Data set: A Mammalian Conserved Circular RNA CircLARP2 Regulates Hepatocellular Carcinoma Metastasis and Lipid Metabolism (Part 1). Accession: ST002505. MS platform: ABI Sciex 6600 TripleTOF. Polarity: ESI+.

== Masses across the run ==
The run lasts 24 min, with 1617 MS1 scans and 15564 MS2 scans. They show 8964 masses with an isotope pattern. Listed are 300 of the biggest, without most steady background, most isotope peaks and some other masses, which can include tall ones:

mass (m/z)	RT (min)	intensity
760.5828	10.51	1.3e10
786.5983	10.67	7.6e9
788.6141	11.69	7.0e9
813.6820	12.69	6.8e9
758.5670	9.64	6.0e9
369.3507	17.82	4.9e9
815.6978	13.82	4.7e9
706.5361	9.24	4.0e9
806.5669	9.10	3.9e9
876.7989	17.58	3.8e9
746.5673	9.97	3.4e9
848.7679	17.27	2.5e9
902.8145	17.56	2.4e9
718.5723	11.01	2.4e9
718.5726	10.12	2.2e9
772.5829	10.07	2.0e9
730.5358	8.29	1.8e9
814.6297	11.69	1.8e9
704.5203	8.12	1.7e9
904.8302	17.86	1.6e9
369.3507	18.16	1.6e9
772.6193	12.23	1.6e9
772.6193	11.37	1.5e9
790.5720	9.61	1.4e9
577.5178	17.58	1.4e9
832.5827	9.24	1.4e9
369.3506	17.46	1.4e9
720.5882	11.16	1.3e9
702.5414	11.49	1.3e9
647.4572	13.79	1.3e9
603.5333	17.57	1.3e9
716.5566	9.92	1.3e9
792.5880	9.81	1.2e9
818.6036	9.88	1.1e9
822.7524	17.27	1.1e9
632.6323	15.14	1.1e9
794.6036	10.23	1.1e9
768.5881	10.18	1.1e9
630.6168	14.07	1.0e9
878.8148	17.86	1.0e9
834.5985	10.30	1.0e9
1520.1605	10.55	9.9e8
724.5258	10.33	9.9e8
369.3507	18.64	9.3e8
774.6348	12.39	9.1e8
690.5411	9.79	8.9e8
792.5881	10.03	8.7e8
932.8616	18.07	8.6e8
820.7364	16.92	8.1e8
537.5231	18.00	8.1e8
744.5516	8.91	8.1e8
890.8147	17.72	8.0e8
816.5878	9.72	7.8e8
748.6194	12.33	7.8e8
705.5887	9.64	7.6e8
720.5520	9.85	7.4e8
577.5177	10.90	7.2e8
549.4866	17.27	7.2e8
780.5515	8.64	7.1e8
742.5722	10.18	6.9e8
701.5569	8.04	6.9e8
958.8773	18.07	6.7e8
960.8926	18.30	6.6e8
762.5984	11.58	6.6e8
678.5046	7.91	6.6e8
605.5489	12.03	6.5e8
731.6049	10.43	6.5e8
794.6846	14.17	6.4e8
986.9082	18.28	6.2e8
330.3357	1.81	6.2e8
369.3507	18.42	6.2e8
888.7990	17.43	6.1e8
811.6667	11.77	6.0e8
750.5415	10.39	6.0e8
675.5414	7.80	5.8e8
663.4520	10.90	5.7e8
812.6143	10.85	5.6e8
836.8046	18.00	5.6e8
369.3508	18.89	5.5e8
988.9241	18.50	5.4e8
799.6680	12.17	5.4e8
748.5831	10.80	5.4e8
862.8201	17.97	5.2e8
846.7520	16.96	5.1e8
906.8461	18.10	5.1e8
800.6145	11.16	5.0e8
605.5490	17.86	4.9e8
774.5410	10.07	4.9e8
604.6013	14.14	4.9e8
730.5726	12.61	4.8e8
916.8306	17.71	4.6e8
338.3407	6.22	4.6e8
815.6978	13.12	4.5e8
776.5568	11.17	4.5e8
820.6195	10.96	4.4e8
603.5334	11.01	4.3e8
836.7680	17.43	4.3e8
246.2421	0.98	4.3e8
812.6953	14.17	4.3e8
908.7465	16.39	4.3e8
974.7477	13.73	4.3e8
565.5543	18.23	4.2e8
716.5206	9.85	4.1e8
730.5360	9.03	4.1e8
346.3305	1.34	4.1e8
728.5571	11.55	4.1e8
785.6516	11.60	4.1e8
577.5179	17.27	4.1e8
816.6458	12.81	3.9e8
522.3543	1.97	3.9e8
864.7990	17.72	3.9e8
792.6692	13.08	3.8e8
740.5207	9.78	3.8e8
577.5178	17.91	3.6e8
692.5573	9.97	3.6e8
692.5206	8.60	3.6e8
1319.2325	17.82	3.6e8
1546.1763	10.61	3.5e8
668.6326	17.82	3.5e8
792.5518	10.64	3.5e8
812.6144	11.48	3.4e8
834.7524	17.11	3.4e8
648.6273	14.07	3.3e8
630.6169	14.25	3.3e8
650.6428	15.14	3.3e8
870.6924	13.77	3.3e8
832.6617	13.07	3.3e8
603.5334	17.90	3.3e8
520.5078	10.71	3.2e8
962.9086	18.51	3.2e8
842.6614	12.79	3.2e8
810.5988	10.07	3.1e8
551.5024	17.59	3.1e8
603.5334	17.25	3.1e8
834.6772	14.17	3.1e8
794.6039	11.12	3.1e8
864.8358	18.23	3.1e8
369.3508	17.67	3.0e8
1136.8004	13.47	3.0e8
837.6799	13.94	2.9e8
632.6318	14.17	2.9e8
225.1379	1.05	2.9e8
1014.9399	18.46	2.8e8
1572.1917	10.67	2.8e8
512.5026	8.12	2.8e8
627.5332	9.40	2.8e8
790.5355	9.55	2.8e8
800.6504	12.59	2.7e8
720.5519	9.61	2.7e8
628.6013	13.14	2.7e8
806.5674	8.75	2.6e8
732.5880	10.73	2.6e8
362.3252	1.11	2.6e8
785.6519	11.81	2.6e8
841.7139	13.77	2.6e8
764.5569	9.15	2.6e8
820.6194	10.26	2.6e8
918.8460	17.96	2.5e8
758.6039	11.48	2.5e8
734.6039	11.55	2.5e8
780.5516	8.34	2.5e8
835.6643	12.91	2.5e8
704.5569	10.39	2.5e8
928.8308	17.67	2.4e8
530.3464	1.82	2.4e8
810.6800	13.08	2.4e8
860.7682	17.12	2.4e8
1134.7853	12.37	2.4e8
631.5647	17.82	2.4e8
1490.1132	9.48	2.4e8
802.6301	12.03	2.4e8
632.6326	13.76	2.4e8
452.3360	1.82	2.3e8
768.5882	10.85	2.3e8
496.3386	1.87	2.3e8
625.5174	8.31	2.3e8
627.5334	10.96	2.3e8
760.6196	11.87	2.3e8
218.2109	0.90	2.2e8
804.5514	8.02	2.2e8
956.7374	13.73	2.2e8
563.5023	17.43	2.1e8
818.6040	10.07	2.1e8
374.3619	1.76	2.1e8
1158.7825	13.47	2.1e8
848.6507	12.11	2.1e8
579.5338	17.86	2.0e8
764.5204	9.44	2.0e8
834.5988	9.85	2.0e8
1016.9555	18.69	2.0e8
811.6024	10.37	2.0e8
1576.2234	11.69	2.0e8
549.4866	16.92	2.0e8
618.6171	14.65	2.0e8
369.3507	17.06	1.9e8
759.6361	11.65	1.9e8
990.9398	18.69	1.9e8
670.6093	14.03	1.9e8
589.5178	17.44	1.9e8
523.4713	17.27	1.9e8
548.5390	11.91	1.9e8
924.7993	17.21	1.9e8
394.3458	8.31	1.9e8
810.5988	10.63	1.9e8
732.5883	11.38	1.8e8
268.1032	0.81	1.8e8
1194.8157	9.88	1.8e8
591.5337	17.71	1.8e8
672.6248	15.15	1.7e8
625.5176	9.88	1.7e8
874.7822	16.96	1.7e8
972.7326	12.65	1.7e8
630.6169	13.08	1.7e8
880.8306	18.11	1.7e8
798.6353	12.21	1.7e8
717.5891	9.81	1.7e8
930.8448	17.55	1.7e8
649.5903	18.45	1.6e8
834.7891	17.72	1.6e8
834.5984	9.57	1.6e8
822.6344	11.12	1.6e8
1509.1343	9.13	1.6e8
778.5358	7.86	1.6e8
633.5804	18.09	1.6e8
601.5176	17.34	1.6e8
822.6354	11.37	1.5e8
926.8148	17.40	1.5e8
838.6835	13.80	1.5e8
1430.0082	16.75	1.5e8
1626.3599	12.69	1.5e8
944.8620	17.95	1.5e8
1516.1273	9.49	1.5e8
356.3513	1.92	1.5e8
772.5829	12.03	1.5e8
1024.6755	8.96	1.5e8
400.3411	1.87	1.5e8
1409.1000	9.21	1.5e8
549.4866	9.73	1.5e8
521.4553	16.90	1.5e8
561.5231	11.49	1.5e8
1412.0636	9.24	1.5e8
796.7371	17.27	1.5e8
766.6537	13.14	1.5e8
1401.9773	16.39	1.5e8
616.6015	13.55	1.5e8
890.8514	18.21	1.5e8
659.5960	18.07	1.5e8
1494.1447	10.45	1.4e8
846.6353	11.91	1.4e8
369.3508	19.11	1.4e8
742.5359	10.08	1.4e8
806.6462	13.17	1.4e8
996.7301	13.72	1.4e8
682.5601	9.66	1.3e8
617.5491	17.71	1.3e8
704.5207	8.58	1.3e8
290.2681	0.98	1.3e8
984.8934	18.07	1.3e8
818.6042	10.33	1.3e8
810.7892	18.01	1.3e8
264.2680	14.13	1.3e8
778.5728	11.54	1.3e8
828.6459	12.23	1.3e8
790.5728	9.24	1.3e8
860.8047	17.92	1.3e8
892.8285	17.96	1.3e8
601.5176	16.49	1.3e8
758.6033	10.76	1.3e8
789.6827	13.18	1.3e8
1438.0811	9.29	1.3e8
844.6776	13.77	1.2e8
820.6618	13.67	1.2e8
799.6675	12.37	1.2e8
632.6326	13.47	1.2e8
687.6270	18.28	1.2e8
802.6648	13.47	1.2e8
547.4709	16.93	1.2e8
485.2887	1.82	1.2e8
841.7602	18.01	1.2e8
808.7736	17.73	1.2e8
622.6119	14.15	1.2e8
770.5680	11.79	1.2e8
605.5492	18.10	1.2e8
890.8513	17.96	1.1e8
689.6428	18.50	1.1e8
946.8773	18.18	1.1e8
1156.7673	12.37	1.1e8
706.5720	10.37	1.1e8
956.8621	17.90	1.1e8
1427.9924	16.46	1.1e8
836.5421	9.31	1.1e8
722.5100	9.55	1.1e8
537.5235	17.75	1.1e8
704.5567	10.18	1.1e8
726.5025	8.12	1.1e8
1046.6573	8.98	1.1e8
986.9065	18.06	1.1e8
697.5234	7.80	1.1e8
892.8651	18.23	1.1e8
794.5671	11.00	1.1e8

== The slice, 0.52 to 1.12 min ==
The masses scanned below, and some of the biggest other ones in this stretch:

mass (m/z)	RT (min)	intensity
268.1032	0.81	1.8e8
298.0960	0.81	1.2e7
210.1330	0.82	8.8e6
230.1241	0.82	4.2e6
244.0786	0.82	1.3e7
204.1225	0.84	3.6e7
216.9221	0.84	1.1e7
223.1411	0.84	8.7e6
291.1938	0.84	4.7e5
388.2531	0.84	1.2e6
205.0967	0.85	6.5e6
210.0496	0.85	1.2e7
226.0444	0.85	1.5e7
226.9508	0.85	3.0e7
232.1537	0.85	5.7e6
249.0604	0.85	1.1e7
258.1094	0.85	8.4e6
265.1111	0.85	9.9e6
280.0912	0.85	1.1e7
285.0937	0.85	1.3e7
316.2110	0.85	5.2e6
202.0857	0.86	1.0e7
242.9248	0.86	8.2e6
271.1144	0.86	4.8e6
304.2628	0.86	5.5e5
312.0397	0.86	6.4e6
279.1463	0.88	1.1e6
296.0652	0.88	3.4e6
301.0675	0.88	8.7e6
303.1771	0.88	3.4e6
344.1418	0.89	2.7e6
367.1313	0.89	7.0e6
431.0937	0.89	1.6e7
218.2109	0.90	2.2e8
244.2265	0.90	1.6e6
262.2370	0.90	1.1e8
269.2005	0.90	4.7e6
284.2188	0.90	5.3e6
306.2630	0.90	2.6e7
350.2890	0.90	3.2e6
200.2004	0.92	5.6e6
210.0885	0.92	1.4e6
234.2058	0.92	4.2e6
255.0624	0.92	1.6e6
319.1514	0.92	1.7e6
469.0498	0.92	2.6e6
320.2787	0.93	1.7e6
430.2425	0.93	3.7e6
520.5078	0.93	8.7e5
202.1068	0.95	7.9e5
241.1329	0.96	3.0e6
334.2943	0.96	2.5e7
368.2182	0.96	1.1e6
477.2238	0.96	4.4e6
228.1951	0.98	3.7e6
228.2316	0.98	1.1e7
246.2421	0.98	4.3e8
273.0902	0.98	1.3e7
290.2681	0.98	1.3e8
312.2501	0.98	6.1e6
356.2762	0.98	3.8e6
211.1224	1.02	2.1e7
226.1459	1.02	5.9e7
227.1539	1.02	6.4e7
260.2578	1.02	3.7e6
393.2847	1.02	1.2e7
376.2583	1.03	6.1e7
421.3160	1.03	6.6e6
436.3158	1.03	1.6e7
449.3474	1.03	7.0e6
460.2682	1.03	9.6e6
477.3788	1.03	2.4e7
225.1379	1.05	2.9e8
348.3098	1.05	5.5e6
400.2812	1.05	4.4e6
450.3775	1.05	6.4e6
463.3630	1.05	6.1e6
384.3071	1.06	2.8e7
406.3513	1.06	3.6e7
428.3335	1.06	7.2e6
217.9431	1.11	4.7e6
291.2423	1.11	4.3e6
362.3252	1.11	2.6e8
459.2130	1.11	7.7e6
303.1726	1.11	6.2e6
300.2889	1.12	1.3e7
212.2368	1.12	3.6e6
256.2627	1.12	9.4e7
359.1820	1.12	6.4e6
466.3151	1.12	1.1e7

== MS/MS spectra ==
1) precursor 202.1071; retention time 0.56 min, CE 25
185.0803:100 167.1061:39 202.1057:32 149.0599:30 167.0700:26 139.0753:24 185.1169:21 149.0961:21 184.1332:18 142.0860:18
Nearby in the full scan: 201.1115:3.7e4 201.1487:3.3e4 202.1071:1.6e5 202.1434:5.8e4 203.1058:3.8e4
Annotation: Ion formula C9H16NO4+; adduct and structure open. (p = 0.99).
Peaks: 139.0753: C8H11O2+ (loss of CH5NO2) | 149.0599: C9H9O2+ (loss of 2 H2O + NH3) | 167.0700: C9H11O3+ (loss of H2O + NH3) | 185.0803: C9H13O4+ (loss of NH3) | 202.1057: C9H16NO4+ precursor

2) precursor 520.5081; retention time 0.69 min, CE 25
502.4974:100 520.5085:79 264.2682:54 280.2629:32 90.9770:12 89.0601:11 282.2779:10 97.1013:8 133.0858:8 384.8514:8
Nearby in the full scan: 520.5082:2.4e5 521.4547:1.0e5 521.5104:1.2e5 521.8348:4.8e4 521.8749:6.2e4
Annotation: Lipid: Cer 18:1;O2/16:0 (C34H67NO3, [M+H-H2O]+). Double-bond positions are not determined.
Peaks: 97.1013: C7H13+ | 264.2682: C18H34N+ | 280.2629: C18H34NO+ | 502.4974: C34H64NO+ (loss of H2O) | 520.5085: C34H66NO2+ precursor

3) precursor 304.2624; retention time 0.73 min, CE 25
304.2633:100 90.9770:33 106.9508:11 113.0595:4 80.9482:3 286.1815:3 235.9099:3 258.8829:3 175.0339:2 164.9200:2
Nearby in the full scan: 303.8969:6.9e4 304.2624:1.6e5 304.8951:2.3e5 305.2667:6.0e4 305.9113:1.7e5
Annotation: Unknown.

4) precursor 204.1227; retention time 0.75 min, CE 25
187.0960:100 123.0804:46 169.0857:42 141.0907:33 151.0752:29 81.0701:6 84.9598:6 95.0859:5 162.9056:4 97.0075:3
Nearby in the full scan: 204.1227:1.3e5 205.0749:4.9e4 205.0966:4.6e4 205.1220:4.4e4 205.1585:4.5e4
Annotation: Ion formula C9H18NO4+; adduct and structure open. (p = 1.00).
Peaks: 81.0701: C6H9+ | 95.0859: C7H11+ | 123.0804: C8H11O+ | 141.0907: C8H13O2+ (loss of CH5NO2) | 151.0752: C9H11O2+ (loss of 2 H2O + NH3) | 169.0857: C9H13O3+ (loss of H2O + NH3) | 187.0960: C9H15O4+ (loss of NH3)

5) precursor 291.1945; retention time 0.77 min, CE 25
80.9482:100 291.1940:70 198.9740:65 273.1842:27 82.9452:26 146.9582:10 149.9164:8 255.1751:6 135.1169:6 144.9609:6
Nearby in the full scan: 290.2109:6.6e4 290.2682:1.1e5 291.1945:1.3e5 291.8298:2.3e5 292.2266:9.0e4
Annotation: Ion formula probably C18H27O3+. This scan alone may not settle the call. Some main peaks are unassigned, so the spectrum may be mixed.

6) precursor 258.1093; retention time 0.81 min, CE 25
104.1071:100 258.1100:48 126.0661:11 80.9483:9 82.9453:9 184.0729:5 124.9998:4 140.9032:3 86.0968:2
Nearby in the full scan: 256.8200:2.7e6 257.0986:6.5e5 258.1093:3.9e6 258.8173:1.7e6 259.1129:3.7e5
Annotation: Ion formula C8H21NO6P+; adduct and structure open. (p = 1.00). Class: Glycerophospholipids.
Peaks: 104.1071: C5H14NO+ | 184.0729: C5H15NO4P+ (loss of C3H6O2) | 258.1100: C8H21NO6P+ precursor

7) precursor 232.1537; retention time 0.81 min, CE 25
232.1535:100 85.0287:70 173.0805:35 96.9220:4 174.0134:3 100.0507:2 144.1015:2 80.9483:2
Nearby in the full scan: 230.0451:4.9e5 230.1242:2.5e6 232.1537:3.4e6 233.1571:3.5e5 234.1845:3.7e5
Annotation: acylcarnitine; CAR 4:0; C11H21NO4; [M+H]+. The spectrum gives chain length, not branching or attachment site.
Peaks: 85.0287: C4H5O2+ | 173.0805: C8H13O4+ (loss of C3H9N) | 232.1535: C11H22NO4+ precursor

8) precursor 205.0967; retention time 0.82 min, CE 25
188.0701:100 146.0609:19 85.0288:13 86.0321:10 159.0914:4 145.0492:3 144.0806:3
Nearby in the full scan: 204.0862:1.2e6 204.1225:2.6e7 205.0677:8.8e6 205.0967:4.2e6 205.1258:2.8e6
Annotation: Likely Tryptophan, NC(Cc1c[nH]c2ccccc12)C(=O)O (C11H12N2O2, [M+H]+). (p = 0.81) The spectrum may be mixed.
Peaks: 85.0288: C4H5O2+ | 146.0609: C9H8NO+ (loss of C2H5NO) | 159.0914: C10H11N2+ tryptophan immonium | 188.0701: C11H10NO2+ (loss of NH3)
Ranked candidates for C11H12N2O2 [M+H]+: Tryptophan, NC(Cc1c[nH]c2ccccc12)C(=O)O 0.81 | none of these 0.19

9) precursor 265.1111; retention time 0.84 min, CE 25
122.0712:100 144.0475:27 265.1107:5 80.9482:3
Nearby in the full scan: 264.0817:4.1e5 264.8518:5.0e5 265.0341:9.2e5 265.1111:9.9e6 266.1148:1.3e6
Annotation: Ion formula C12H17N4OS+; adduct and structure open. (p = 1.00). Class: Diazines.
Peaks: 122.0712: C6H8N3+ | 144.0475: C6H10NOS+ | 265.1107: C12H17N4OS+ precursor

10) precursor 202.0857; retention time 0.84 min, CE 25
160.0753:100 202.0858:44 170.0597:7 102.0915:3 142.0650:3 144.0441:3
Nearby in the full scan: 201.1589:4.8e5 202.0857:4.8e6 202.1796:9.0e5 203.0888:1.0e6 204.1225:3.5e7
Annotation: Ion formula C12H12NO2+; adduct and structure open. (p = 1.00). Class: Indoles and derivatives.
Peaks: 160.0753: C10H10NO+ (loss of C2H2O) | 170.0597: C11H8NO+ (loss of CH4O) | 202.0858: C12H12NO2+ precursor

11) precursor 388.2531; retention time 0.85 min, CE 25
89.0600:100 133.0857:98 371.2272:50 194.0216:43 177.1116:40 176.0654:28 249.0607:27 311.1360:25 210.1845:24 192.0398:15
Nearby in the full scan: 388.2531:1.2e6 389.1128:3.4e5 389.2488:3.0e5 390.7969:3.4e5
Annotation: Ion formula C16H38NO9+; adduct and structure open. (p = 0.99). Class: Organooxygen compounds.
Peaks: 89.0600: C4H9O2+ | 133.0857: C6H13O3+ | 177.1116: C8H17O4+ | 210.1845: C13H24NO+ | 371.2272: C16H35O9+ (loss of NH3)

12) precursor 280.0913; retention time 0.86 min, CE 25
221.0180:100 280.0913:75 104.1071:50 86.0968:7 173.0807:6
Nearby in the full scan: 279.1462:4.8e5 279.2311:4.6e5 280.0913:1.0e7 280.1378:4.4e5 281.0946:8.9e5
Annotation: Comes out with scan 6, and together they fit one molecule, C8H20NO6P, as [M+H]+ there and [M+Na]+ here. [M+Na]+ of C8H20NO6P: Glycero-3-phosphocholine, C[N+](C)(C)CCOP(=O)([O-])OCC(O)CO. (p = 0.98). Class: Glycerophospholipids.
Peaks: 86.0968: C5H12N+ | 104.1071: C5H14NO+ choline | 221.0180: C5H11NaO6P+ (loss of C3H9N) | 280.0913: C8H20NNaO6P+ precursor
Ranked candidates for C8H20NO6P [M+Na]+: Glycero-3-phosphocholine, C[N+](C)(C)CCOP(=O)([O-])OCC(O)CO 0.98 | none of these 0.02

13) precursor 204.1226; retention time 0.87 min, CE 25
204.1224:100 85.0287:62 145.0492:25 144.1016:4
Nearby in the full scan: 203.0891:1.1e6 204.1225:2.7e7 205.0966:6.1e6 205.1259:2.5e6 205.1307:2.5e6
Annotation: Ion formula C9H18NO4+; adduct and structure open. (p = 1.00). Class: Carboxylic acids and derivatives.
Peaks: 85.0287: C4H5O2+ | 144.1016: C7H14NO2+ (loss of C2H4O2) | 145.0492: C6H9O4+ (loss of C3H9N) | 204.1224: C9H18NO4+ precursor

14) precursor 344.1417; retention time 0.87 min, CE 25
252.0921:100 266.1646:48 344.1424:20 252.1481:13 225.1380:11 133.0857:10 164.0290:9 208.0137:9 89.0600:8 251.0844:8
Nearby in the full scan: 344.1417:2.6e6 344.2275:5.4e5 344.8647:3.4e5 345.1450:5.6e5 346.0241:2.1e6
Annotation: Small ions: 133.0857 C6H13O3+, 89.0600 C4H9O2+.

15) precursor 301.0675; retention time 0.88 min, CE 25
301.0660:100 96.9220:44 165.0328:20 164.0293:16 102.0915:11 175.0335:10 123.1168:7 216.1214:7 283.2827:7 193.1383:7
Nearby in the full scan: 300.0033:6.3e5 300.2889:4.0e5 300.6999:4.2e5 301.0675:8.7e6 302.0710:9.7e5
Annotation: No confident match or formula.

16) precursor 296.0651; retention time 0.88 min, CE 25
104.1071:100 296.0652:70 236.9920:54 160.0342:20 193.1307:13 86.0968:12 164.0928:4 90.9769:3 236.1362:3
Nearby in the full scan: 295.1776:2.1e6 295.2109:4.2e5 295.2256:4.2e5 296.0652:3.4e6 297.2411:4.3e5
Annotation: Elutes with scan 6, and the two masses fit one molecule, C8H20NO6P, as [M+H]+ there and [M+K]+ here. [M+K]+ of C8H20NO6P: Glycero-3-phosphocholine, C[N+](C)(C)CCOP(=O)([O-])OCC(O)CO. (p = 0.93). Class: Glycerophospholipids.
Peaks: 86.0968: C5H12N+ | 104.1071: C5H14NO+ choline | 236.9920: C5H11KO6P+ (loss of C3H9N) | 296.0652: C8H20KNO6P+ precursor
Ranked candidates for C8H20NO6P [M+K]+: Glycero-3-phosphocholine, C[N+](C)(C)CCOP(=O)([O-])OCC(O)CO 0.93 | none of these 0.07

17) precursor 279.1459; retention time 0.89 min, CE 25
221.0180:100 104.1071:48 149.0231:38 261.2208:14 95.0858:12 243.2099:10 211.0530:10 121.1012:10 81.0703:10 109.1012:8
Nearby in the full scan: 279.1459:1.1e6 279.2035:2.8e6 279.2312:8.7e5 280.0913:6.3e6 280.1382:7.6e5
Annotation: Small ions: 121.1012 C9H13+, 109.1012 C8H13+, 104.1071 C5H14NO+, 95.0858 C7H11+, 81.0703 C6H9+. Often a marker: 104.1071 (choline); isomers are possible. The spectrum may be mixed.

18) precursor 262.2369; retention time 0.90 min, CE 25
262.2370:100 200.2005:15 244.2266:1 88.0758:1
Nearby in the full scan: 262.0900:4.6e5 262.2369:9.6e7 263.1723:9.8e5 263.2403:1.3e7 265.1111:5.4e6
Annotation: Likely formula C14H31NO3 ([M+H]+, ion C14H32NO3+). (p = 0.99). Class: Organonitrogen compounds.
Peaks: 88.0758: C4H10NO+ | 200.2005: C12H26NO+ (loss of C2H6O2) | 244.2266: C14H30NO2+ (loss of H2O) | 262.2370: C14H32NO3+ precursor
Ranked candidates for C14H31NO3 [M+H]+: 2-[2-(2-hydroxyethoxy)ethyl-octylamino]ethanol, CCCCCCCCN(CCO)CCOCCO 0.49 | none of these 0.51

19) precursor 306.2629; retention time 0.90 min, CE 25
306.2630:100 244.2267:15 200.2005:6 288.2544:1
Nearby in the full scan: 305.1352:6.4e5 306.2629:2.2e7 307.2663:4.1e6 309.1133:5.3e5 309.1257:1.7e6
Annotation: Likely formula C16H35NO4 ([M+H]+, ion C16H36NO4+). (p = 0.97).
Peaks: 200.2005: C12H26NO+ | 244.2267: C14H30NO2+ (loss of C2H6O2) | 288.2544: C16H34NO3+ (loss of H2O) | 306.2630: C16H36NO4+ precursor
Ranked candidates for C16H35NO4 [M+H]+: 2-[2-[2-(2-hydroxyethoxy)ethyl-octylamino]ethoxy]ethanol, CCCCCCCCN(CCOCCO)CCOCCO 0.26 | OCCCCCCCCCCN(CCO)CCOCCO (in silico) 0.10 | none of these 0.64

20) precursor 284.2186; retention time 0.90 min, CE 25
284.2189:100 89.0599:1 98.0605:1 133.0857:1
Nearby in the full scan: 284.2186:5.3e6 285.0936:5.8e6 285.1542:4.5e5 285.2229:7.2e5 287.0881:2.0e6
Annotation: Appears at about the same time as scan 18, and the two masses fit one molecule, C14H31NO3, as [M+H]+ there and [M+Na]+ here. So this ion is probably C14H31NNaO3+.
Peaks: 98.0605: C5H8NO+ | 284.2189: C14H31NNaO3+ precursor

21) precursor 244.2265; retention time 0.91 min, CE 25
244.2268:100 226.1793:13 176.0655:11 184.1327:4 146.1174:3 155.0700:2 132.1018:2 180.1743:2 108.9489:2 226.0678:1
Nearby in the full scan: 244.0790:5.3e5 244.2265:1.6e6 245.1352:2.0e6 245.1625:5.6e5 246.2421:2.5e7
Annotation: Appears at about the same time as scan 19, whose fragments include this mass, so it may be a piece broken off in the ion source. Without that clue: Ion formula C14H30NO2+; adduct and structure open. This scan alone may not settle the call.

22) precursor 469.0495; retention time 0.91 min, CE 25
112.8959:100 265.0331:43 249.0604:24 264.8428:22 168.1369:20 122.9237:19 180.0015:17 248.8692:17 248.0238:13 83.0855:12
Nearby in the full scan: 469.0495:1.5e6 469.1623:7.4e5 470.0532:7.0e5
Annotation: Small ions: 83.0855 C6H11+.

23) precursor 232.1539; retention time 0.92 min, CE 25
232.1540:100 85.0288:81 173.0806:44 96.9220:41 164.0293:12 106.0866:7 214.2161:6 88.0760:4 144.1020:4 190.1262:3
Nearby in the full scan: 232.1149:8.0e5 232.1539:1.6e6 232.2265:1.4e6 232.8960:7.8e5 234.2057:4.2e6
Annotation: Ion formula C11H22NO4+; adduct and structure open. (p = 0.99).
Peaks: 85.0288: C4H5O2+ | 88.0760: C4H10NO+ | 106.0866: C4H12NO2+ | 144.1020: C7H14NO2+ (loss of C4H8O2) | 173.0806: C8H13O4+ (loss of C3H9N) | 232.1540: C11H22NO4+ precursor

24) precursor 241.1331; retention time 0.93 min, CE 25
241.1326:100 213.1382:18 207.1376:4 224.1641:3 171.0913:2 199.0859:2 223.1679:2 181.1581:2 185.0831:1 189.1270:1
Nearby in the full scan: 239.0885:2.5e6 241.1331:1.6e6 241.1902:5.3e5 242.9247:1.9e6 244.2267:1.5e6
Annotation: Ion formula C15H17N2O+; adduct and structure open. (p = 0.91).
Peaks: 171.0913: C11H11N2+ (loss of C4H6O) | 199.0859: C12H11N2O+ (loss of C3H6) | 213.1382: C14H17N2+ (loss of CO) | 241.1326: C15H17N2O+ precursor

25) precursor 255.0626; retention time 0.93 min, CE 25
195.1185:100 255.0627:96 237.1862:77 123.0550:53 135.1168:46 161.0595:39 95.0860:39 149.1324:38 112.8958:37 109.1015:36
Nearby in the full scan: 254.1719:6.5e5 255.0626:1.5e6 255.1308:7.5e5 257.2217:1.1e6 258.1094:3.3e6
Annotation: Ion formula C10H16KO5+; adduct and structure open. This ion alone may not settle the call.

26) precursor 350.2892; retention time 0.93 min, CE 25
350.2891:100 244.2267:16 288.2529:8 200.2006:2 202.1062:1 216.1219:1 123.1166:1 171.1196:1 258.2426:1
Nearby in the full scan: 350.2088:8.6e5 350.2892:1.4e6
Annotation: Precursor ion composition C18H40NO5+; no structure assigned.
Peaks: 200.2006: C12H26NO+ | 244.2267: C14H30NO2+ | 288.2529: C16H34NO3+ (loss of C2H6O2) | 350.2891: C18H40NO5+ precursor

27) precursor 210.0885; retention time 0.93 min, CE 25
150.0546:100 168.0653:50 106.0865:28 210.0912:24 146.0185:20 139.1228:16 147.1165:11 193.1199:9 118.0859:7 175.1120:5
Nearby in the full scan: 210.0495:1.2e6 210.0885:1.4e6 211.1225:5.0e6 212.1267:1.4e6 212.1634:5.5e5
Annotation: Small ions: 168.0653 C8H10NO3+, 150.0546 C8H8NO2+, 118.0859 C5H12NO2+, 106.0865 C4H12NO2+.

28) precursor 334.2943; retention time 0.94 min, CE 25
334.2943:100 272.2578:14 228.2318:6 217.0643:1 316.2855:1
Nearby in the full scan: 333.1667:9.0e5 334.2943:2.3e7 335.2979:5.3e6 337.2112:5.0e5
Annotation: Likely formula C18H39NO4 ([M+H]+, ion C18H40NO4+). (p = 0.94).
Peaks: 228.2318: C14H30NO+ | 272.2578: C16H34NO2+ (loss of C2H6O2) | 316.2855: C18H38NO3+ (loss of H2O) | 334.2943: C18H40NO4+ precursor
Ranked candidates for C18H39NO4 [M+H]+: 2-[2-[decyl-[2-(2-hydroxyethoxy)ethyl]amino]ethoxy]ethanol, CCCCCCCCCCN(CCOCCO)CCOCCO 0.45 | OCCCCCCCCCCCCN(CCO)CCOCCO (in silico) 0.05 | none of these 0.50

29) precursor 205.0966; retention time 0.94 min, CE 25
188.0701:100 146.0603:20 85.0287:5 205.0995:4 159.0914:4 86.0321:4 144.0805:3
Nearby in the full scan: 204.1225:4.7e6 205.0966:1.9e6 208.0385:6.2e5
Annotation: [M+H]+, C11H12N2O2, NC(Cc1c[nH]c2ccccc12)C(=O)O, Tryptophan [level 2] The spectrum does not separate it from O=C(O)CNCc1c[nH]c2ccccc12.
Peaks: 144.0805: C10H10N+ (loss of CH3NO2) | 146.0603: C9H8NO+ (loss of C2H5NO) | 159.0914: C10H11N2+ (loss of CH2O2) | 188.0701: C11H10NO2+ (loss of NH3) | 205.0995: C11H13N2O2+ precursor

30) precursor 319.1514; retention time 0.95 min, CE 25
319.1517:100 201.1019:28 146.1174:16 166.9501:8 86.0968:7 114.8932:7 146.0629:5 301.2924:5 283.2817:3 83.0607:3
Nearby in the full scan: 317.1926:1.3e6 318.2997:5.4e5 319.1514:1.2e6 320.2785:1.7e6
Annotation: Small ions: 146.1174 C7H16NO2+, 86.0968 C5H12N+, 83.0607 C4H7N2+. Often a marker: 86.0968 (leucine or isoleucine immonium); isomers are possible.

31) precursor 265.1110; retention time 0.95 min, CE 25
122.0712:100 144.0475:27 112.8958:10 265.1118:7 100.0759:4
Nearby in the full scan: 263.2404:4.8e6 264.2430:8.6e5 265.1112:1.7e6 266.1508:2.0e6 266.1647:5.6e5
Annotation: Ion formula C12H17N4OS+; adduct and structure open. (p = 1.00). Class: Diazines.
Peaks: 100.0759: C5H10NO+ | 122.0712: C6H8N3+ | 144.0475: C6H10NOS+ | 265.1118: C12H17N4OS+ precursor

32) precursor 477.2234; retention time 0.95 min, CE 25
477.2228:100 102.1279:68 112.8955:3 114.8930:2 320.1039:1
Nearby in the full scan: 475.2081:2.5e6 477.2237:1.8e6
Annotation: Small ions: 102.1279 C6H16N+.

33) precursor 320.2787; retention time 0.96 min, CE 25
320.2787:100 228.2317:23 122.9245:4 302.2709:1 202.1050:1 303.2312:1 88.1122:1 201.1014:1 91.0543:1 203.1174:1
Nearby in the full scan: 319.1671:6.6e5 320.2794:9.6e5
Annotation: Ion formula C17H38NO4+; adduct and structure open. (p = 0.91).
Peaks: 228.2317: C14H30NO+ (loss of C3H8O3) | 320.2787: C17H38NO4+ precursor
Ranked candidates for C17H37NO4 [M+H]+: 3-[2,3-dihydroxypropyl(undecyl)amino]propane-1,2-diol, CCCCCCCCCCCN(CC(O)CO)CC(O)CO 0.11 | 5-(dodecylamino)pentane-1,2,3,4-tetrol, CCCCCCCCCCCCNCC(O)C(O)C(O)CO 0.04 | none of these 0.85

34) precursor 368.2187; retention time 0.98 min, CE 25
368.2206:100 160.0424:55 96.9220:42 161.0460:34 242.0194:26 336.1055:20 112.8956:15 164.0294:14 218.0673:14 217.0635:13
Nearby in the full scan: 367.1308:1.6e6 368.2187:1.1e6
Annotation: Not annotated.

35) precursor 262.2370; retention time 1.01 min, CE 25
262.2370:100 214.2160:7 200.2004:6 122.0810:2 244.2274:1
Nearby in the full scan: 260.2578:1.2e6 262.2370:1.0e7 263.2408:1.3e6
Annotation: Likely formula C14H31NO3 ([M+H]+, ion C14H32NO3+). This scan alone may not settle the call. (p = 0.77).
Peaks: 122.0810: C4H12NO3+ | 200.2004: C12H26NO+ (loss of C2H6O2) | 214.2160: C13H28NO+ (loss of CH4O2) | 244.2274: C14H30NO2+ (loss of H2O) | 262.2370: C14H32NO3+ precursor
Ranked candidates for C14H31NO3 [M+H]+: N,N-bis(2-hydroxyethyl)decan-1-amine oxide, CCCCCCCCCC[N+]([O-])(CCO)CCO 0.44 | none of these 0.56

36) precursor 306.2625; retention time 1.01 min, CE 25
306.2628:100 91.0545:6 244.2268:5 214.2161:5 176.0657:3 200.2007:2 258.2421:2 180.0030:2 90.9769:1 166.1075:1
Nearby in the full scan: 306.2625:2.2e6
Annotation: Likely formula C16H35NO4 ([M+H]+, ion C16H36NO4+). This scan alone may not settle the call. (p = 0.87).
Peaks: 91.0545: C7H7+ | 166.1075: C6H16NO4+ | 200.2007: C12H26NO+ | 214.2161: C13H28NO+ (loss of C3H8O3) | 244.2268: C14H30NO2+ (loss of C2H6O2) | 258.2421: C15H32NO2+ (loss of CH4O2) | 306.2628: C16H36NO4+ precursor
Ranked candidates for C16H35NO4 [M+H]+: 2-[2-[2-(2-hydroxyethoxy)ethyl-octylamino]ethoxy]ethanol, CCCCCCCCN(CCOCCO)CCOCCO 0.21 | OCCCCCCCCCCN(CCO)CCOCCO (in silico) 0.08 | none of these 0.71

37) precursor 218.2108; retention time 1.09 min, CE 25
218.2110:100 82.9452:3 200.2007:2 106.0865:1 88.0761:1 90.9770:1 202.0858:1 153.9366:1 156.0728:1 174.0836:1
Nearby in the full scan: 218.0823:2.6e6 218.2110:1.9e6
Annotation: Ion formula C12H28NO2+; adduct and structure open. This scan alone may not settle the call. The spectrum may be mixed.

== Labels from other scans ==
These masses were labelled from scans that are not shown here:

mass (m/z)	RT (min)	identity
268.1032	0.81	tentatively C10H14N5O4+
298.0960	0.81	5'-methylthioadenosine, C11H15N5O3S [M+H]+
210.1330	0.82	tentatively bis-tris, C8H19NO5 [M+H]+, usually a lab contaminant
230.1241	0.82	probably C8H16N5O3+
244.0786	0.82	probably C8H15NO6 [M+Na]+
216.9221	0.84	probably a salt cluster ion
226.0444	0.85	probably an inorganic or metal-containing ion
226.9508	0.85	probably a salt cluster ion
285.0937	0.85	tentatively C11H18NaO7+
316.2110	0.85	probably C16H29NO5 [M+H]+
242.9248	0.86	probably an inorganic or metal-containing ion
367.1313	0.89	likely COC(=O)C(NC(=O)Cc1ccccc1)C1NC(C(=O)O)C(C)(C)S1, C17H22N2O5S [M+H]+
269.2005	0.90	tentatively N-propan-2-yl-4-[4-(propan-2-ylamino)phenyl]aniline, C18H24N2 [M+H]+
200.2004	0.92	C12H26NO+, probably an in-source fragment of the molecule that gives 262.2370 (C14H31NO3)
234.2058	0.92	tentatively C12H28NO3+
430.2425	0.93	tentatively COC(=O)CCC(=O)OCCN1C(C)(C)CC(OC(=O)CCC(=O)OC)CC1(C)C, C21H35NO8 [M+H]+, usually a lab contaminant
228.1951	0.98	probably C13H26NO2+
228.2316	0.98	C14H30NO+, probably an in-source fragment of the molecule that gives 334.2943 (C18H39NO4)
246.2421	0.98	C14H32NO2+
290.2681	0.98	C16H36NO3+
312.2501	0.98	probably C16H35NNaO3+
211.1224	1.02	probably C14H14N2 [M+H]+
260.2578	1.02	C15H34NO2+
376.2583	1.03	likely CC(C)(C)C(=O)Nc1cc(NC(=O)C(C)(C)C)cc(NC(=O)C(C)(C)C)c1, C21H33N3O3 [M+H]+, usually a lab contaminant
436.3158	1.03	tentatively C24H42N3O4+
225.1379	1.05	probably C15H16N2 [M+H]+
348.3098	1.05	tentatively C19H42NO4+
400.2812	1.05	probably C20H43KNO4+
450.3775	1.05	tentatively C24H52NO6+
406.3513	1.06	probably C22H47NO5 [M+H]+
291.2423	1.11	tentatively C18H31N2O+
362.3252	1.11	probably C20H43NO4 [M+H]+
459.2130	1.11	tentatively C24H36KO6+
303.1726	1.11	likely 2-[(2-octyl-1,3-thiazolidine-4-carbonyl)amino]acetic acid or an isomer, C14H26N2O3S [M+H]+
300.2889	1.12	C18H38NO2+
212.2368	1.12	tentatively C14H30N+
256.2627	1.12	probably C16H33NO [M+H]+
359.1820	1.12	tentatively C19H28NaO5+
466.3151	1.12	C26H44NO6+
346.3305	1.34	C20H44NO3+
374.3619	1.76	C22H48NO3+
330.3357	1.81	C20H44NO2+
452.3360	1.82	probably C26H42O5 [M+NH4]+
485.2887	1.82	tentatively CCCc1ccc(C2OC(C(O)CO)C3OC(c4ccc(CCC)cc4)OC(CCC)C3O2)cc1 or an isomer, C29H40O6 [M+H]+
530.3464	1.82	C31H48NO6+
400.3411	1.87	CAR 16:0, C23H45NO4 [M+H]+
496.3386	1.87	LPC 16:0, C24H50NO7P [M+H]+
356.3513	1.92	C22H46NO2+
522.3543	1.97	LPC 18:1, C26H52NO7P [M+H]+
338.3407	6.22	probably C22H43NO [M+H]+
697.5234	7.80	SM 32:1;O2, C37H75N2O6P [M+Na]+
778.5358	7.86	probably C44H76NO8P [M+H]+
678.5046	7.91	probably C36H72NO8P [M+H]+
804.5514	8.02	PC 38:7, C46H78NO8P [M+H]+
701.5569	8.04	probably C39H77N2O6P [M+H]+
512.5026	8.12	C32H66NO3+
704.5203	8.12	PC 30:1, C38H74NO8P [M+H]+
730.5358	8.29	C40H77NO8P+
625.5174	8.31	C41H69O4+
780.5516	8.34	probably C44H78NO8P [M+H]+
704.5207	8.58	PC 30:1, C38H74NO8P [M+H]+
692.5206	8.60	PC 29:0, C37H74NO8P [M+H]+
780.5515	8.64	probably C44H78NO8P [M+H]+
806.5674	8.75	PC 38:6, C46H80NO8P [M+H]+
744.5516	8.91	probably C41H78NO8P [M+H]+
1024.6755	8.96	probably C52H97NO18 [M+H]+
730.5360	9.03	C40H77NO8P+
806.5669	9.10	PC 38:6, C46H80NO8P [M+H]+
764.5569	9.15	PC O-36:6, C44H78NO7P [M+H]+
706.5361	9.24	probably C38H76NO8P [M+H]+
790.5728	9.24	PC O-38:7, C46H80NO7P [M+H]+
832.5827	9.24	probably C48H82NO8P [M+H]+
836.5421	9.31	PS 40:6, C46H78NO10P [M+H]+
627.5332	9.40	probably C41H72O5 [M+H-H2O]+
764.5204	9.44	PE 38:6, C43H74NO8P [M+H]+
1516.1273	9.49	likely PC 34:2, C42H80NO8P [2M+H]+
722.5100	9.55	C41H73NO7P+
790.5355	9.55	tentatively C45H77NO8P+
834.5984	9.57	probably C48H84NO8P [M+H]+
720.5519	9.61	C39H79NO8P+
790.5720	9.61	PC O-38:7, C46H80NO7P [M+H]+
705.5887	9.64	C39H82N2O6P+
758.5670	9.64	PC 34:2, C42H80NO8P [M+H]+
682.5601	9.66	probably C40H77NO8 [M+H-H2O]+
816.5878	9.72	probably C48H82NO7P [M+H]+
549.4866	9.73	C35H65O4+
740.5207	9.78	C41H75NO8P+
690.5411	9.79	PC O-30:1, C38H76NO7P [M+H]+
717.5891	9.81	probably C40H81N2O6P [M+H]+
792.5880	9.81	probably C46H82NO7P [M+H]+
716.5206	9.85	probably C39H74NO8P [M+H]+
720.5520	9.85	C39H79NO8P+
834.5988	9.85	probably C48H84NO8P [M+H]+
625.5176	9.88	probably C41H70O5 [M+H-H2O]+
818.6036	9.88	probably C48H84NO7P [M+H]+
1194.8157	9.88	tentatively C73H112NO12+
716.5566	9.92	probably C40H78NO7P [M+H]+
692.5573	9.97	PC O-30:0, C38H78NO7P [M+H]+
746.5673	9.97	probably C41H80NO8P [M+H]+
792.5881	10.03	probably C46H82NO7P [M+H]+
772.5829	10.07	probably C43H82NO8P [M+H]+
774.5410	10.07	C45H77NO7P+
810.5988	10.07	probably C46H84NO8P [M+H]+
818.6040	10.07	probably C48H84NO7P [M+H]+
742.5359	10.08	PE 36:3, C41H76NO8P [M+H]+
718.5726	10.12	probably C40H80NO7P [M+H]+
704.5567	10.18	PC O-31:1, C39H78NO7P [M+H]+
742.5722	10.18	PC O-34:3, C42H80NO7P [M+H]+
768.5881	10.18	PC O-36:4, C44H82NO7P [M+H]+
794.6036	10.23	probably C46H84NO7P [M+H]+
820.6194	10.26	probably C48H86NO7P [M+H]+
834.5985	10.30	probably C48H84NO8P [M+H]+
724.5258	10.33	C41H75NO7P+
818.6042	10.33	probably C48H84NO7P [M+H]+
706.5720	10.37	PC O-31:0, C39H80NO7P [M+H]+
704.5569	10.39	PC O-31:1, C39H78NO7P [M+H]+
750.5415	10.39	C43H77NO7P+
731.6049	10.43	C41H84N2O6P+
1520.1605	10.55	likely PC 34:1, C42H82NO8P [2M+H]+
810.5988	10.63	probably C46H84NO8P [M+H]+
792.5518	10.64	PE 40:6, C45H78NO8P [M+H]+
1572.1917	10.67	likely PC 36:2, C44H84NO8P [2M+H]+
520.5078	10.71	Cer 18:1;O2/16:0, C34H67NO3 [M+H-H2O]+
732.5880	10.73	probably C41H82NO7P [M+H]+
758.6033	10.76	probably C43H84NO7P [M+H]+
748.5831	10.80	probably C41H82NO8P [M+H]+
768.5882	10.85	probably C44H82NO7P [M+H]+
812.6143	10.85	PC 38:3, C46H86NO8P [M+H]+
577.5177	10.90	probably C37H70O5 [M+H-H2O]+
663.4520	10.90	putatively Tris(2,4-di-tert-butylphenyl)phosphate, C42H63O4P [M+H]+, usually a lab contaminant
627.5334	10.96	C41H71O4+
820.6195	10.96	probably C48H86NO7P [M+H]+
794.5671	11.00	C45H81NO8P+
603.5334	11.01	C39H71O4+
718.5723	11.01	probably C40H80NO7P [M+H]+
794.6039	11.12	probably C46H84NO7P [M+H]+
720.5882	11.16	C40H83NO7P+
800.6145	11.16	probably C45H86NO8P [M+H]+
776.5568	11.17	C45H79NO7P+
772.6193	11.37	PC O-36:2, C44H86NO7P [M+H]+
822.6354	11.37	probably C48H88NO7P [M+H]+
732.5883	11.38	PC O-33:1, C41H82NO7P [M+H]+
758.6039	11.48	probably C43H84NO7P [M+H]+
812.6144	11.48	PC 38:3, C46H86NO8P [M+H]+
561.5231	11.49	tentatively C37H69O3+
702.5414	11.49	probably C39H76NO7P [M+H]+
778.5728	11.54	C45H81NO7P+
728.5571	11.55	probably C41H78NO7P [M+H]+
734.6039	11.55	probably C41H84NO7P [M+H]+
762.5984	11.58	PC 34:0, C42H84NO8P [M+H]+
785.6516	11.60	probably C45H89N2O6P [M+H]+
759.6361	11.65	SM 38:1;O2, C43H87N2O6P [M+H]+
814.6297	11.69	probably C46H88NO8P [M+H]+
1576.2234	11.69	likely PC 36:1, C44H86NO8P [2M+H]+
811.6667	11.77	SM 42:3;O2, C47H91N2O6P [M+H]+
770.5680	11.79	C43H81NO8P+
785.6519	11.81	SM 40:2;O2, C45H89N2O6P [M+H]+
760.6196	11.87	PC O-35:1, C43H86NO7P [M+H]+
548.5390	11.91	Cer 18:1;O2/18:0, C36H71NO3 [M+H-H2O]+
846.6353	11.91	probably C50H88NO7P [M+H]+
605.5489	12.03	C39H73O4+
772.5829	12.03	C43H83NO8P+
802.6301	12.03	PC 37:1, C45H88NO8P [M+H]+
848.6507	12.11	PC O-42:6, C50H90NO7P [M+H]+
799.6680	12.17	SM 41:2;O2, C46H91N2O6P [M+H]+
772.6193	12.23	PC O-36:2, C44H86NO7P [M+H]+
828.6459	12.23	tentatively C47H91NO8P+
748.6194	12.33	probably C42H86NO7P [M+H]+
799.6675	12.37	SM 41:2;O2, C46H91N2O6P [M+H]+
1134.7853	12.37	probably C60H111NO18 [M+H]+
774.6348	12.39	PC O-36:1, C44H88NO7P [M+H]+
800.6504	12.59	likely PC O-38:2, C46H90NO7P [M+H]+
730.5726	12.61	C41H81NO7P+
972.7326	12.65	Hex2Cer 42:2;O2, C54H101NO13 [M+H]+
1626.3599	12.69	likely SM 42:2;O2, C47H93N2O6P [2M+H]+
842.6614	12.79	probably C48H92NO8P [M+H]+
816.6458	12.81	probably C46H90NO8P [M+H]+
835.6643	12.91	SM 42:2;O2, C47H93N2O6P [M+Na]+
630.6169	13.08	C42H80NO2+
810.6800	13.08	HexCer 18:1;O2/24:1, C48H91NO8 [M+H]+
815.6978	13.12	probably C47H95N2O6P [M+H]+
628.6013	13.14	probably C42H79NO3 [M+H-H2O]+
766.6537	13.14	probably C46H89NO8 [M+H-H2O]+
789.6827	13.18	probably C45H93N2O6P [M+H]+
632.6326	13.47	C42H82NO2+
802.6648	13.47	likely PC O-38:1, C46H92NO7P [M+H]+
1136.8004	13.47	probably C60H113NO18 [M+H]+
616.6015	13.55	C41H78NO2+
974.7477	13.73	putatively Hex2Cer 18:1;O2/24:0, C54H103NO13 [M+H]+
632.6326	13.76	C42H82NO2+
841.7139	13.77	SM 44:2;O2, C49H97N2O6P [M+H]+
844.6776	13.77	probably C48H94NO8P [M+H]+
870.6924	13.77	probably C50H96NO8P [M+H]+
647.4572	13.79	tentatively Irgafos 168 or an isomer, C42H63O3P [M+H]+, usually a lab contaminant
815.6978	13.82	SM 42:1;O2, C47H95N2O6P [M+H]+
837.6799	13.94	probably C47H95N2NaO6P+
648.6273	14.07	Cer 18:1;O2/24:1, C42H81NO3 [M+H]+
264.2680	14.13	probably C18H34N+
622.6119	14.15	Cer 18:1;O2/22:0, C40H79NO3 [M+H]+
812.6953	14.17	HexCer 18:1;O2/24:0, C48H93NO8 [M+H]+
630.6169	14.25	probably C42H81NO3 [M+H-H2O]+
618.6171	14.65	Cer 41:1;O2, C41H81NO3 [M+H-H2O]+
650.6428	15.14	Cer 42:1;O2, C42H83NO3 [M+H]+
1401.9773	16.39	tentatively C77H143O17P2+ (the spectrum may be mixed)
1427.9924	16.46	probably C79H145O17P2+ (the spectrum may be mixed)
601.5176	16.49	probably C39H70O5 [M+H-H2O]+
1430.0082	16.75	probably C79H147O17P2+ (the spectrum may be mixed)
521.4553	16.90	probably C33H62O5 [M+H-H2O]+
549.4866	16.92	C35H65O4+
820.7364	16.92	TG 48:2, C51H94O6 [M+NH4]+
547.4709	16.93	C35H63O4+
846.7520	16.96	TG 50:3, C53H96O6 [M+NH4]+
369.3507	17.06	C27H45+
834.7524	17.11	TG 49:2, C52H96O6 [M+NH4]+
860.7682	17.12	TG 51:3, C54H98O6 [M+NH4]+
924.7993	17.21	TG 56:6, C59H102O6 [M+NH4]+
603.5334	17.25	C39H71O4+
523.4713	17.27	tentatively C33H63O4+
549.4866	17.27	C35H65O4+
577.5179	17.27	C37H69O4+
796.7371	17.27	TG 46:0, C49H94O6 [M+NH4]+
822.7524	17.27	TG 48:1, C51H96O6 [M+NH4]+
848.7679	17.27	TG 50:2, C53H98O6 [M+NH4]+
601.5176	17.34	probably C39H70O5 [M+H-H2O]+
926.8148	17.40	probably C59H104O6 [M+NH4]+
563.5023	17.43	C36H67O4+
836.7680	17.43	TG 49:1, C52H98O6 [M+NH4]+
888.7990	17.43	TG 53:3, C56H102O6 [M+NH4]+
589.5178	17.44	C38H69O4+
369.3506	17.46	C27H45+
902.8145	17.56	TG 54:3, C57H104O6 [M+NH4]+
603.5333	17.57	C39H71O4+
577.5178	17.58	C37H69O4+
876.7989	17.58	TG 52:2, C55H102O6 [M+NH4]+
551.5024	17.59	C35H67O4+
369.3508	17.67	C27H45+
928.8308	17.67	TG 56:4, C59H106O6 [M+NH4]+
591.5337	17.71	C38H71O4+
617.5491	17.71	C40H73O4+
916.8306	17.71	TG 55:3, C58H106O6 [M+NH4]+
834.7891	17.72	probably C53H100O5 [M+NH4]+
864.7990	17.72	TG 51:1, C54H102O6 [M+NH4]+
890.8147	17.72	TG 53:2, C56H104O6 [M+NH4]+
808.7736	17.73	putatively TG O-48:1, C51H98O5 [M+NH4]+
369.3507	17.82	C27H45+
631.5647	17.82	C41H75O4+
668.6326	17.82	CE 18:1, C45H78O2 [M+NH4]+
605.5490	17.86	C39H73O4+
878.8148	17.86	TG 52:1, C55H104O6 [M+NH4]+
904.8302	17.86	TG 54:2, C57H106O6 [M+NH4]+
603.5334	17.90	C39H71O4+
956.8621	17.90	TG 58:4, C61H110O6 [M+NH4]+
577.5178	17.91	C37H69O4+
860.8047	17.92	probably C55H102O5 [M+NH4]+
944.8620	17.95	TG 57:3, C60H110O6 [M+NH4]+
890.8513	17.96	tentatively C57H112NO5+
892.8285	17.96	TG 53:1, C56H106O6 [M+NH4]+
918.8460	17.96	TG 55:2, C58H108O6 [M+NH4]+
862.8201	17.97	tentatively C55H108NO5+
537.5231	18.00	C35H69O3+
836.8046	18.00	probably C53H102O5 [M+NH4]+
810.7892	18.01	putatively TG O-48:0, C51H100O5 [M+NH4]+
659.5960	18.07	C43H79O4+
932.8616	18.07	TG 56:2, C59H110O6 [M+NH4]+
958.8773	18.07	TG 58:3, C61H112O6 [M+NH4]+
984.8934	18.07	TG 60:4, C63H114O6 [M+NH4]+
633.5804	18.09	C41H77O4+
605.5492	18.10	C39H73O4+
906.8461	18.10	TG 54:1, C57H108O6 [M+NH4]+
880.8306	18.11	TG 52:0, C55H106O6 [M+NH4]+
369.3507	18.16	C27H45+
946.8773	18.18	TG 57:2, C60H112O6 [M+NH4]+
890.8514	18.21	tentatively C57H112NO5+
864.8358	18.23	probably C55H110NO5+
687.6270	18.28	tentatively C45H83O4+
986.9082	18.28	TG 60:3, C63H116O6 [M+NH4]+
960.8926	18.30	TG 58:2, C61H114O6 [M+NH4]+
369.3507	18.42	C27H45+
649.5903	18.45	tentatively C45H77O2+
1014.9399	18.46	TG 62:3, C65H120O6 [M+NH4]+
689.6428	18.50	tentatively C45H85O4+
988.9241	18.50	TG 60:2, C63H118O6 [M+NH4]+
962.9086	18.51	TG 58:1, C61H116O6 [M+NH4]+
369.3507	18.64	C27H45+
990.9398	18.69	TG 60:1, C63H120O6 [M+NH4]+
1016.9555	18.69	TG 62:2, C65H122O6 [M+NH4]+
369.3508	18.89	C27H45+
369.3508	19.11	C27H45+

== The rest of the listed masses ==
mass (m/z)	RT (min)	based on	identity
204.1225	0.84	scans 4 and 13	C9H18NO4+
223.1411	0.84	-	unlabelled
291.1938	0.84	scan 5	tentatively C18H27O3+ (the spectrum may be mixed)
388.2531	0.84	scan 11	C16H38NO9+
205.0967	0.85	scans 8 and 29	likely Tryptophan, C11H12N2O2 [M+H]+ (the spectrum may be mixed)
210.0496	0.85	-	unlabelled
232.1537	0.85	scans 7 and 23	CAR 4:0, C11H21NO4 [M+H]+
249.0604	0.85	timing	probably [M+2Na-H]+ of the molecule that gives 205.0967 (likely Tryptophan)
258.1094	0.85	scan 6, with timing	probably [M+H]+ of the molecule that gives 280.0912 (Glycero-3-phosphocholine)
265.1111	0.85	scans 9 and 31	C12H17N4OS+
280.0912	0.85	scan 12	Glycero-3-phosphocholine, C8H20NO6P [M+Na]+
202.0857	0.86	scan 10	C12H12NO2+
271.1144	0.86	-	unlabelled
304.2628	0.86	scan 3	unlabelled
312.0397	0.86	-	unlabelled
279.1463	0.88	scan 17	unlabelled
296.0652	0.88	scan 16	Glycero-3-phosphocholine, C8H20NO6P [M+K]+
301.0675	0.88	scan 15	unlabelled
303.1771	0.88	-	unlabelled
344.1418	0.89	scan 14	unlabelled
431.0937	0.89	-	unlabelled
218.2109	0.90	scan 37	probably C12H28NO2+ (the spectrum may be mixed)
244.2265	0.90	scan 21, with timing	C14H30NO2+, probably an in-source fragment of the molecule that gives 306.2630 (C16H35NO4)
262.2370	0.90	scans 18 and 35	probably C14H31NO3 [M+H]+
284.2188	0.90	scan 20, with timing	probably [M+Na]+ of the molecule that gives 262.2370 (C14H31NO3)
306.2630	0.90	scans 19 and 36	probably C16H35NO4 [M+H]+
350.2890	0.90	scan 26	C18H40NO5+
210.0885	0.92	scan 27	unlabelled
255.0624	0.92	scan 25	probably C10H16KO5+
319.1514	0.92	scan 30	unlabelled
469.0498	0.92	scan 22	unlabelled
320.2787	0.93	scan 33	C17H38NO4+
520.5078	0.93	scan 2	Cer 18:1;O2/16:0, C34H67NO3 [M+H-H2O]+
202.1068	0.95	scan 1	C9H16NO4+
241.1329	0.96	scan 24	C15H17N2O+
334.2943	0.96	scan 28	probably C18H39NO4 [M+H]+
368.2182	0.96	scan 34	unlabelled
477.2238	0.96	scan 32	unlabelled
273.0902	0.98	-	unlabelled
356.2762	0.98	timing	probably [M+Na]+ of the molecule that gives 334.2943 (C18H39NO4)
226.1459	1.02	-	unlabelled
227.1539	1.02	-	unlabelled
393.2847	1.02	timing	probably [M+NH4]+ of the molecule that gives 376.2583 (C21H33N3O3), usually a lab contaminant
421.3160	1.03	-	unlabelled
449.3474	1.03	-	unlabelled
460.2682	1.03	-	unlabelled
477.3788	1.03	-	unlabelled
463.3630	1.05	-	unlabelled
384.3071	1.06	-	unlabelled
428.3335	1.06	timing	probably [M+Na]+ of the molecule that gives 406.3513 (C22H47NO5)
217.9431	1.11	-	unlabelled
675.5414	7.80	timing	probably [M+H]+ of the molecule that gives 697.5234 (SM 32:1;O2)
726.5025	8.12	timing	probably [M+Na]+ of the molecule that gives 704.5203 (PC 30:1)
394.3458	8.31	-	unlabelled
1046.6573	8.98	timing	probably [M+Na]+ of the molecule that gives 1024.6755 (C52H97NO18)
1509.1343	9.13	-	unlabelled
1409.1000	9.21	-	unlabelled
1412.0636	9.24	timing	probably [2M+H]+ of the molecule that gives 706.5361 (C38H76NO8P)
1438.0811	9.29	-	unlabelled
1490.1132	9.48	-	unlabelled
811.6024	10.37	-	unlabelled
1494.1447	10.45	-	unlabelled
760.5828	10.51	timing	probably [M+H]+ of the molecule that gives 1520.1605 (likely PC 34:1)
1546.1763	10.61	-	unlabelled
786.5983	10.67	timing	probably [M+H]+ of the molecule that gives 1572.1917 (likely PC 36:2)
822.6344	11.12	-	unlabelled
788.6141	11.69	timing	probably [M+H]+ of the molecule that gives 1576.2234 (likely PC 36:1)
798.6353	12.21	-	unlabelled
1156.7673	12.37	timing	probably [M+Na]+ of the molecule that gives 1134.7853 (C60H111NO18)
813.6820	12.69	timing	probably [M+H]+ of the molecule that gives 1626.3599 (likely SM 42:2;O2)
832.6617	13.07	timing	probably [M+Na]+ of the molecule that gives 810.6800 (HexCer 18:1;O2/24:1)
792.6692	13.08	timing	probably [M+H-H2O]+ of the molecule that gives 810.6800 (HexCer 18:1;O2/24:1)
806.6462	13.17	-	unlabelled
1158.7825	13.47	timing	probably [M+Na]+ of the molecule that gives 1136.8004 (C60H113NO18)
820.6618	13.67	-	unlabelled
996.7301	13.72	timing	probably [M+Na]+ of the molecule that gives 974.7477 (putatively Hex2Cer 18:1;O2/24:0)
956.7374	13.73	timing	probably [M+H-H2O]+ of the molecule that gives 974.7477 (putatively Hex2Cer 18:1;O2/24:0)
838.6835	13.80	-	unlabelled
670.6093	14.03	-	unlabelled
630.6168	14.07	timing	probably [M+H-H2O]+ of the molecule that gives 648.6273 (Cer 18:1;O2/24:1)
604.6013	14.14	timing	probably [M+H-H2O]+ of the molecule that gives 622.6119 (Cer 18:1;O2/22:0)
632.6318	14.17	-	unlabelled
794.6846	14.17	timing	probably [M+H-H2O]+ of the molecule that gives 812.6953 (HexCer 18:1;O2/24:0)
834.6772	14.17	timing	probably [M+Na]+ of the molecule that gives 812.6953 (HexCer 18:1;O2/24:0)
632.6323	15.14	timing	probably [M+H-H2O]+ of the molecule that gives 650.6428 (Cer 42:1;O2)
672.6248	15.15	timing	probably [M+Na]+ of the molecule that gives 650.6428 (Cer 42:1;O2)
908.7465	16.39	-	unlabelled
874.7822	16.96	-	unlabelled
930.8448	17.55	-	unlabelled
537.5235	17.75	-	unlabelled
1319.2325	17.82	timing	probably [2M+NH4]+ of the molecule that gives 668.6326 (CE 18:1)
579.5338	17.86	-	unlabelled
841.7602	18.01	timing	probably [M+Na]+ of the molecule that gives 836.8046 (C53H102O5)
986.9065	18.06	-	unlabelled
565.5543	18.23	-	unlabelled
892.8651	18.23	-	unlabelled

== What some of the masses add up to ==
- At 0.85 min, 2 masses probably come from one molecule, Glycero-3-phosphocholine (C8H20NO6P): 280.0912 [M+Na]+ and 258.1094 [M+H]+.
- At 0.85 min, 2 masses probably come from one molecule, likely Tryptophan (C11H12N2O2): 205.0967 [M+H]+ and 249.0604 [M+2Na-H]+.
- At 0.90 min, 3 masses probably come from one molecule, C14H31NO3: 262.2370 [M+H]+, 284.2188 [M+Na]+ and 200.2004 fragment.
- At 0.90 min, 2 masses probably come from one molecule, C16H35NO4: 306.2630 [M+H]+ and 244.2265 fragment.
- At 0.96 min, 3 masses probably come from one molecule, C18H39NO4: 334.2943 [M+H]+, 356.2762 [M+Na]+ and 228.2316 fragment.
- At 1.03 min, 2 masses probably come from one molecule, likely CC(C)(C)C(=O)Nc1cc(NC(=O)C(C)(C)C)cc(NC(=O)C(C)(C)C)c1 (C21H33N3O3), usually a lab contaminant: 376.2583 [M+H]+ and 393.2847 [M+NH4]+.
- At 1.06 min, 2 masses probably come from one molecule, C22H47NO5: 406.3513 [M+H]+ and 428.3335 [M+Na]+.
- At 7.80 min, 2 masses probably come from one molecule, SM 32:1;O2 (C37H75N2O6P): 697.5234 [M+Na]+ and 675.5414 [M+H]+.
- At 8.12 min, 2 masses probably come from one molecule, PC 30:1 (C38H74NO8P): 704.5203 [M+H]+ and 726.5025 [M+Na]+.
- At 8.96 min, 2 masses probably come from one molecule, C52H97NO18: 1024.6755 [M+H]+ and 1046.6573 [M+Na]+.
- At 9.24 min, 2 masses probably come from one molecule, C38H76NO8P: 706.5361 [M+H]+ and 1412.0636 [2M+H]+.
- At 10.55 min, 2 masses probably come from one molecule, likely PC 34:1 (C42H82NO8P): 1520.1605 [2M+H]+ and 760.5828 [M+H]+.
- At 10.67 min, 2 masses probably come from one molecule, likely PC 36:2 (C44H84NO8P): 1572.1917 [2M+H]+ and 786.5983 [M+H]+.
- At 11.69 min, 2 masses probably come from one molecule, likely PC 36:1 (C44H86NO8P): 1576.2234 [2M+H]+ and 788.6141 [M+H]+.
- At 12.37 min, 2 masses probably come from one molecule, C60H111NO18: 1134.7853 [M+H]+ and 1156.7673 [M+Na]+.
- At 12.69 min, 2 masses probably come from one molecule, likely SM 42:2;O2 (C47H93N2O6P): 1626.3599 [2M+H]+ and 813.6820 [M+H]+.
- At 13.08 min, 3 masses probably come from one molecule, HexCer 18:1;O2/24:1 (C48H91NO8): 810.6800 [M+H]+, 832.6617 [M+Na]+ and 792.6692 [M+H-H2O]+.
- At 13.47 min, 2 masses probably come from one molecule, C60H113NO18: 1136.8004 [M+H]+ and 1158.7825 [M+Na]+.
- At 13.73 min, 3 masses probably come from one molecule, putatively Hex2Cer 18:1;O2/24:0 (C54H103NO13): 974.7477 [M+H]+, 996.7301 [M+Na]+ and 956.7374 [M+H-H2O]+.
- At 14.07 min, 2 masses probably come from one molecule, Cer 18:1;O2/24:1 (C42H81NO3): 648.6273 [M+H]+ and 630.6168 [M+H-H2O]+.
- At 14.15 min, 2 masses probably come from one molecule, Cer 18:1;O2/22:0 (C40H79NO3): 622.6119 [M+H]+ and 604.6013 [M+H-H2O]+.
- At 14.17 min, 3 masses probably come from one molecule, HexCer 18:1;O2/24:0 (C48H93NO8): 812.6953 [M+H]+, 834.6772 [M+Na]+ and 794.6846 [M+H-H2O]+.
- At 15.14 min, 3 masses probably come from one molecule, Cer 42:1;O2 (C42H83NO3): 650.6428 [M+H]+, 672.6248 [M+Na]+ and 632.6323 [M+H-H2O]+.
- At 17.82 min, 2 masses probably come from one molecule, CE 18:1 (C45H78O2): 668.6326 [M+NH4]+ and 1319.2325 [2M+NH4]+.
- At 18.00 min, 2 masses probably come from one molecule, C53H102O5: 836.8046 [M+NH4]+ and 841.7602 [M+Na]+.